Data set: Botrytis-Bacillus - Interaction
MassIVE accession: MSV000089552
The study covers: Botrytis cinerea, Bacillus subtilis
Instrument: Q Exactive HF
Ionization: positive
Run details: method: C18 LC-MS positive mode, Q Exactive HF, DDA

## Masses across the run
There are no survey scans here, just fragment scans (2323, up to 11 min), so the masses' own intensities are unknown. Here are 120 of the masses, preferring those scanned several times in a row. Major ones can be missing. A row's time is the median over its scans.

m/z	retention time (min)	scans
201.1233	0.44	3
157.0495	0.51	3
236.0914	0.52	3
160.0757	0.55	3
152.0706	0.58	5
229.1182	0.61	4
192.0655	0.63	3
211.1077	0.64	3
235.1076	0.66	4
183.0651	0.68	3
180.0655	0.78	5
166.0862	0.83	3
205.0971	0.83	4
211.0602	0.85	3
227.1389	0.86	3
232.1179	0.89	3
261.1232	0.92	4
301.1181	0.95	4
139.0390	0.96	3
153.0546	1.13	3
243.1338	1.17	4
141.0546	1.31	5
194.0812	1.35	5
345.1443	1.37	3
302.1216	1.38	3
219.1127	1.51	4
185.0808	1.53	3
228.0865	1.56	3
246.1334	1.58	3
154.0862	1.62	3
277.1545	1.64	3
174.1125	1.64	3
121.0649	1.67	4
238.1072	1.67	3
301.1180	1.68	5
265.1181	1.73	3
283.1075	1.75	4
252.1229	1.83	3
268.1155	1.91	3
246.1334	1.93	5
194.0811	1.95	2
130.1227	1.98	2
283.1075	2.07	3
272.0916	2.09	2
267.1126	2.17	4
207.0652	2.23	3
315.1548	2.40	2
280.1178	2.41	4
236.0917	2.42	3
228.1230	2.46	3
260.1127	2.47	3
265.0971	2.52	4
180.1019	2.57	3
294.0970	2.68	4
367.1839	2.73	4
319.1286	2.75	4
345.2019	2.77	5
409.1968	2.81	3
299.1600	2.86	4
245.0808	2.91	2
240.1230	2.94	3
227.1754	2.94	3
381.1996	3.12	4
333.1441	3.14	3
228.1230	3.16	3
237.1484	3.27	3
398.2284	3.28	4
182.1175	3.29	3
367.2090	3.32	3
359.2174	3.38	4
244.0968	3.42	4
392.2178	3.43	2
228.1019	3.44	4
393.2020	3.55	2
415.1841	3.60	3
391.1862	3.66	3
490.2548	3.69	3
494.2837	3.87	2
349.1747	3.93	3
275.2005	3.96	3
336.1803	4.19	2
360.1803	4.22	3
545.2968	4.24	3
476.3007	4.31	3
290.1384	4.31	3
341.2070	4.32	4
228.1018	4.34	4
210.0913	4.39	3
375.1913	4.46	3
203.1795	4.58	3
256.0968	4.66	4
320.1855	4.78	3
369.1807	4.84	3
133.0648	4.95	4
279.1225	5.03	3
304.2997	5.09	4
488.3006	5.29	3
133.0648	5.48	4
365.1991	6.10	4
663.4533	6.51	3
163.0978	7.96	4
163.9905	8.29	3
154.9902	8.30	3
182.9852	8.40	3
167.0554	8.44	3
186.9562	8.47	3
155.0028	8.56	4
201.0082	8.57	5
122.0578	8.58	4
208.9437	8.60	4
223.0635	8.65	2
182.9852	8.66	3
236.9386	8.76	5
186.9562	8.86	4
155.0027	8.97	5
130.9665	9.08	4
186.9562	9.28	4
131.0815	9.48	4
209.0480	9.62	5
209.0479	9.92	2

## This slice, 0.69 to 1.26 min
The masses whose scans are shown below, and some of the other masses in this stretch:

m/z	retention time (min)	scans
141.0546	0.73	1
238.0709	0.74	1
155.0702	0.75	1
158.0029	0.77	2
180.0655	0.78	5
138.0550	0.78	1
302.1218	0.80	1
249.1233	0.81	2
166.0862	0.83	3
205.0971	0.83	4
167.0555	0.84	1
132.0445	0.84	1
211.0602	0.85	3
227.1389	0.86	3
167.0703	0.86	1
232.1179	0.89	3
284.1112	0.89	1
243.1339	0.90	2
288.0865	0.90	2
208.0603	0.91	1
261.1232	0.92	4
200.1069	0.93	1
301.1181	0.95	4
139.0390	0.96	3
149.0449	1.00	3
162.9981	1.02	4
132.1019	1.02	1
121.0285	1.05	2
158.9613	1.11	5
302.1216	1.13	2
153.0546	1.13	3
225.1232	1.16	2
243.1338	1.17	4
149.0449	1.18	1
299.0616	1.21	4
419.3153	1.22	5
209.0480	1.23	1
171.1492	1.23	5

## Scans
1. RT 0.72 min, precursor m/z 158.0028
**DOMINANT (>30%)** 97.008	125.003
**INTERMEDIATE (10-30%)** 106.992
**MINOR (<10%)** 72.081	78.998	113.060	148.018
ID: No confident formula. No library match.

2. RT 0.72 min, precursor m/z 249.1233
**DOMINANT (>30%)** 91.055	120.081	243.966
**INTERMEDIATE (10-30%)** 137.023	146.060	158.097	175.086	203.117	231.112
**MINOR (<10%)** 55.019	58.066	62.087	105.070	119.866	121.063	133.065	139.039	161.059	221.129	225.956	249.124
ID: Ion C13H17N2O3+, likely [M+H]+ of C13H16N2O3; structure open.
Peak assignments: 55.019 C3H3O+ (loss of C10H14N2O2) | 58.066 C3H8N+ (loss of C10H9NO3) | 91.055 C7H7+ (loss of C6H10N2O3) | 105.070 C8H9+ (loss of C5H8N2O3) | 120.081 C8H10N+ (loss of C5H7NO3) | 133.065 C9H9O+ (loss of C4H8N2O2) | 137.023 C7H5O3+ (loss of C6H12N2) | 139.039 C7H7O3+ (loss of C6H10N2) | 146.060 C9H8NO+ (loss of C4H9NO2) | 158.097 C11H12N+ (loss of C2H5NO3) | 161.059 C10H9O2+ (loss of C3H8N2O) | 175.086 C10H11N2O+ (loss of C3H6O2) | 221.129 C12H17N2O2+ (loss of CO) | 231.112 C13H15N2O2+ (loss of H2O) | 249.124 precursor
Candidates for C13H16N2O3 [M+H]+, with the chance of each: 3-benzyl-6-(2-hydroxyethyl)piperazine-2,5-dione, O=C1NC(Cc2ccccc2)C(=O)NC1CCO: 0.23 | 6-benzyl-3-(hydroxymethyl)-3-methylpiperazine-2,5-dione, CC1(CO)NC(=O)C(Cc2ccccc2)NC1=O: 0.04 | other: 0.73

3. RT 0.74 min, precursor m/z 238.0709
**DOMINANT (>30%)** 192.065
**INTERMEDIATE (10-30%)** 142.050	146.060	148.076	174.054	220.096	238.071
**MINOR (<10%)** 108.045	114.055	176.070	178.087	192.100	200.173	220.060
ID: Ion C11H12NO5+, likely [M+H]+ of C11H11NO5; structure open.
Peak assignments: 108.045 C6H6NO+ (loss of C5H6O4) | 114.055 C5H8NO2+ (loss of C6H4O3) | 142.050 C6H8NO3+ (loss of C5H4O2) | 146.060 C9H8NO+ (loss of C2H4O4) | 148.076 C9H10NO+ (loss of C2H2O4) | 174.054 C10H8NO2+ (loss of CH2O2 + H2O) | 192.065 C10H10NO3+ (loss of CH2O2) | 238.071 precursor

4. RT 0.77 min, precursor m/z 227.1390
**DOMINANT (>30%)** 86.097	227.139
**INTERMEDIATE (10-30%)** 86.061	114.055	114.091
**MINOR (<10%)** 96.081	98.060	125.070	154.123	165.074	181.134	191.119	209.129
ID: Ion C11H19N2O3+, likely [M+H]+ of C11H18N2O3; structure open. Class: Carboxylic acids and derivatives.
Peak assignments: 86.061 C4H8NO+ (loss of C7H11NO2) | 86.097 C5H12N+ (loss of C6H7NO3) | 98.060 C5H8NO+ (loss of C6H11NO2) | 114.055 C5H8NO2+ (loss of C6H11NO) | 114.091 C6H12NO+ (loss of C5H7NO2) | 125.070 C6H9N2O+ (loss of C5H10O2) | 181.134 C10H17N2O+ (loss of CH2O2) | 209.129 C11H17N2O2+ (loss of H2O) | 227.139 precursor
Candidates for C11H18N2O3 [M+H]+, with the chance of each: CC(C)CC1NC(=O)C2C(O)CCN2C1=O: 0.07 | cyclo(L-Leu-L-4-Hyp), CC(C)CC1NC(=O)C2CC(O)CN2C1=O: 0.06 | CC(C)CC1N=C(O)C2CCC(O)N2C1=O: 0.04 | other: 0.83

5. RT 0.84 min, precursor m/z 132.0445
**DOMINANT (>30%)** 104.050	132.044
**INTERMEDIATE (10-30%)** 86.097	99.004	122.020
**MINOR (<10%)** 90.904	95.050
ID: Ion formula probably C8H6NO+. This scan alone may not settle the call.

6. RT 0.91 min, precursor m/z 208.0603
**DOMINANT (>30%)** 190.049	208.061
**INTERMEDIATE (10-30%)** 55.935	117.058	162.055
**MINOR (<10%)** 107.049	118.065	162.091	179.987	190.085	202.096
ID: Ion C10H10NO4+, likely [M+H]+ of C10H9NO4; structure open.
Peak assignments: 107.049 C7H7O+ (loss of C3H3NO3) | 117.058 C8H7N+• | 118.065 C8H8N+ (loss of C2H2O4) | 162.055 C9H8NO2+ (loss of CH2O2) | 190.049 C10H8NO3+ (loss of H2O) | 208.061 precursor

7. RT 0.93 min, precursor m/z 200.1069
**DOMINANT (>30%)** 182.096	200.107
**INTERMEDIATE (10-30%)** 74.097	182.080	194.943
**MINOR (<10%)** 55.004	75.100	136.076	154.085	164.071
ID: Ion C13H14NO+, likely [M+H]+ of C13H13NO; structure open.

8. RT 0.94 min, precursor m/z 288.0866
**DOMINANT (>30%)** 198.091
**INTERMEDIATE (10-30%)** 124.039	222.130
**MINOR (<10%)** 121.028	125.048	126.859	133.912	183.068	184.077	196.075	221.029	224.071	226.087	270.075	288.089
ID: Ion C15H14NO5+, likely [M+H]+ of C15H13NO5; structure open.
Peak assignments: 124.039 C6H6NO2+ (loss of C9H8O3) | 198.091 C13H12NO+ (loss of C2H2O4) | 224.071 C14H10NO2+ (loss of CH2O2 + H2O) | 226.087 C14H12NO2+ (loss of CH2O3) | 288.089 precursor

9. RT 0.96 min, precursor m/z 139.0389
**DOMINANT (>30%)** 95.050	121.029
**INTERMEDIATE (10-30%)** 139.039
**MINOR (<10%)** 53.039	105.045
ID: Composition C7H7O3+; not identified further. Class: Benzene and substituted derivatives.
Peak assignments: 53.039 C4H5+ (loss of C3H2O3) | 95.050 C6H7O+ (loss of CO2) | 121.029 C7H5O2+ (loss of H2O) | 139.039 precursor

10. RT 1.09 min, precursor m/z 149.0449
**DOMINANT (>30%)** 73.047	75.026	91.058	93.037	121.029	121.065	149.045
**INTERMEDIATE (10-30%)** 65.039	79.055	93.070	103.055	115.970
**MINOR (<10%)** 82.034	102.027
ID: By mass alone: 79.055 C6H7+. No confident formula. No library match.

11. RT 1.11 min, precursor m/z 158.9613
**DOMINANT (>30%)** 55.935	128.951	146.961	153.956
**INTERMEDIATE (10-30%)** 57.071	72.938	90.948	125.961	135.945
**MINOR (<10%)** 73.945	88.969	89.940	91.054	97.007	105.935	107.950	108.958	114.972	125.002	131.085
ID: Likely salt cluster ion.

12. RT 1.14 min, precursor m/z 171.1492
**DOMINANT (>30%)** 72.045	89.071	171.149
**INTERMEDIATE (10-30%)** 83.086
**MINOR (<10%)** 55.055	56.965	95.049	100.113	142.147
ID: Ion C9H19N2O+, likely [M+H]+ of C9H18N2O; structure open.
Peak assignments: 55.055 C4H7+ (loss of C5H12N2O) | 72.045 C3H6NO+ (loss of C6H13N) | 83.086 C6H11+ (loss of C3H8N2O) | 89.071 C3H9N2O+ (loss of C6H10) | 100.113 C6H14N+ (loss of C3H5NO) | 171.149 precursor
Candidates for C9H18N2O [M+H]+, with the chance of each: 3-Cyclohexyl-1,1-dimethylurea, CN(C)C(=O)NC1CCCCC1: 0.28 | other: 0.72

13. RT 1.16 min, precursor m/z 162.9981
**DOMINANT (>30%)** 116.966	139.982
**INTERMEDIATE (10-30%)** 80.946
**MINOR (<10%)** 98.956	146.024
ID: Likely inorganic or metal-containing ion.

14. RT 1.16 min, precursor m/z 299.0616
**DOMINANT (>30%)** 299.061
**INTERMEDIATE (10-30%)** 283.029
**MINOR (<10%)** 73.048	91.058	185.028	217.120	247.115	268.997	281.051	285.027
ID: Likely metal adduct ion.

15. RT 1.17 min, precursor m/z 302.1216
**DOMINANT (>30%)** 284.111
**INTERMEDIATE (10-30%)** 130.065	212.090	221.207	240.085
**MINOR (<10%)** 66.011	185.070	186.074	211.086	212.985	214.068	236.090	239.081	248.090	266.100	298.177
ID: Composition C16H17N2O4+; not identified further. What was isolated is the M+1 isotope of that ion.

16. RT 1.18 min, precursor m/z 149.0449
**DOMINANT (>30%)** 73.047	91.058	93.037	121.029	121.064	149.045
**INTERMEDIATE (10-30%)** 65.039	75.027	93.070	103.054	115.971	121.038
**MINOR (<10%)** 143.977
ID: No confident formula. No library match.

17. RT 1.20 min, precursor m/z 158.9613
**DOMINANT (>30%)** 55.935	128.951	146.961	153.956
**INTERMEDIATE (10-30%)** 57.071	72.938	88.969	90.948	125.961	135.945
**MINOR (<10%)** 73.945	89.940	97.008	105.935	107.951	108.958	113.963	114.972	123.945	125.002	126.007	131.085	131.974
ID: Likely salt cluster ion.

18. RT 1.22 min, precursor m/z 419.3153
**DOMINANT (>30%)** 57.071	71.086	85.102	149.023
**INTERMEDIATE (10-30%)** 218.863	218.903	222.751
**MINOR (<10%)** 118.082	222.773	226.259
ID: Ion C26H43O4+, likely [M+H]+ of C26H42O4; structure open. Class: Benzene and substituted derivatives.
Peak assignments: 57.071 C4H9+ | 71.086 C5H11+ | 85.102 C6H13+ | 149.023 C8H5O3+

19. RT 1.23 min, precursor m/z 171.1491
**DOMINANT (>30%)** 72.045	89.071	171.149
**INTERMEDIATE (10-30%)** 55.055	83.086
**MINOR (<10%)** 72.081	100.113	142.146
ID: Ion C9H19N2O+, likely [M+H]+ of C9H18N2O; structure open.
Peak assignments: 55.055 C4H7+ (loss of C5H12N2O) | 72.045 C3H6NO+ (loss of C6H13N) | 83.086 C6H11+ (loss of C3H8N2O) | 89.071 C3H9N2O+ (loss of C6H10) | 100.113 C6H14N+ (loss of C3H5NO) | 171.149 precursor
Candidates for C9H18N2O [M+H]+, with the chance of each: 3-Cyclohexyl-1,1-dimethylurea, CN(C)C(=O)NC1CCCCC1: 0.28 | other: 0.72

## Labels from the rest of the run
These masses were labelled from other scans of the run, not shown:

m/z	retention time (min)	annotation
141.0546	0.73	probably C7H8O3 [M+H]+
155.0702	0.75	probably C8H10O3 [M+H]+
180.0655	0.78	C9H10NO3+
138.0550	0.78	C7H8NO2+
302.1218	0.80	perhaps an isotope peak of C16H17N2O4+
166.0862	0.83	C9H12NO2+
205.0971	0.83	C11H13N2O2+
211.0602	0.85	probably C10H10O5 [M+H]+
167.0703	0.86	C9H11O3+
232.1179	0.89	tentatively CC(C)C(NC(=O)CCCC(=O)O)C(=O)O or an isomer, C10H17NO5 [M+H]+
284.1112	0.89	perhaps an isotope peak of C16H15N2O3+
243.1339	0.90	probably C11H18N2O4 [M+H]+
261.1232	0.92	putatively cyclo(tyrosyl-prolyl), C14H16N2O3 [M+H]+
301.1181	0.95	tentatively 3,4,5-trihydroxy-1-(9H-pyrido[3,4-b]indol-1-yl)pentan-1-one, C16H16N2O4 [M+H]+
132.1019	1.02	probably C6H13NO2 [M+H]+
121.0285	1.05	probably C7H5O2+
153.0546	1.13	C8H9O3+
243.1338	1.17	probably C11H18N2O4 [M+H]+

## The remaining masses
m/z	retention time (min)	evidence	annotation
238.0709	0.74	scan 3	probably C11H11NO5 [M+H]+
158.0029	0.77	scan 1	unassigned
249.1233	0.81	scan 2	probably C13H16N2O3 [M+H]+
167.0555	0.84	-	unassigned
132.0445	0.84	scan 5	tentatively C8H6NO+
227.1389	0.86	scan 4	probably C11H18N2O3 [M+H]+
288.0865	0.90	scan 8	probably C15H13NO5 [M+H]+
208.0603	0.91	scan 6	probably C10H9NO4 [M+H]+
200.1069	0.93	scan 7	probably C13H13NO [M+H]+
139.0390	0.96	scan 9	C7H7O3+
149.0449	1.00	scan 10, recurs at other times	unassigned (perhaps background, or a peak's tail)
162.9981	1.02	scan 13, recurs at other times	probably an inorganic or metal-containing ion (perhaps background, or a peak's tail)
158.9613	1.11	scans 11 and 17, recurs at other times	probably a salt cluster ion (perhaps background, or a peak's tail)
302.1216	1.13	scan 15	perhaps an isotope peak of C16H17N2O4+
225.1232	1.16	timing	probably [M+H-H2O]+ of the molecule that gives 243.1338 (C11H18N2O4)
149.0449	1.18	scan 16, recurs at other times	unassigned (perhaps background, or a peak's tail)
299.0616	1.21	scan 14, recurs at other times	probably a metal adduct ion (perhaps background, or a peak's tail)
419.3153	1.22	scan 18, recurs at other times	probably C26H42O4 [M+H]+ (perhaps background, or a peak's tail)
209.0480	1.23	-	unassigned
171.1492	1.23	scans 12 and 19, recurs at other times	probably C9H18N2O [M+H]+ (perhaps background, or a peak's tail)

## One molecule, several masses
- At 1.17 min, 2 masses probably come from one molecule, C11H18N2O4: 243.1338 [M+H]+ and 225.1232 [M+H-H2O]+.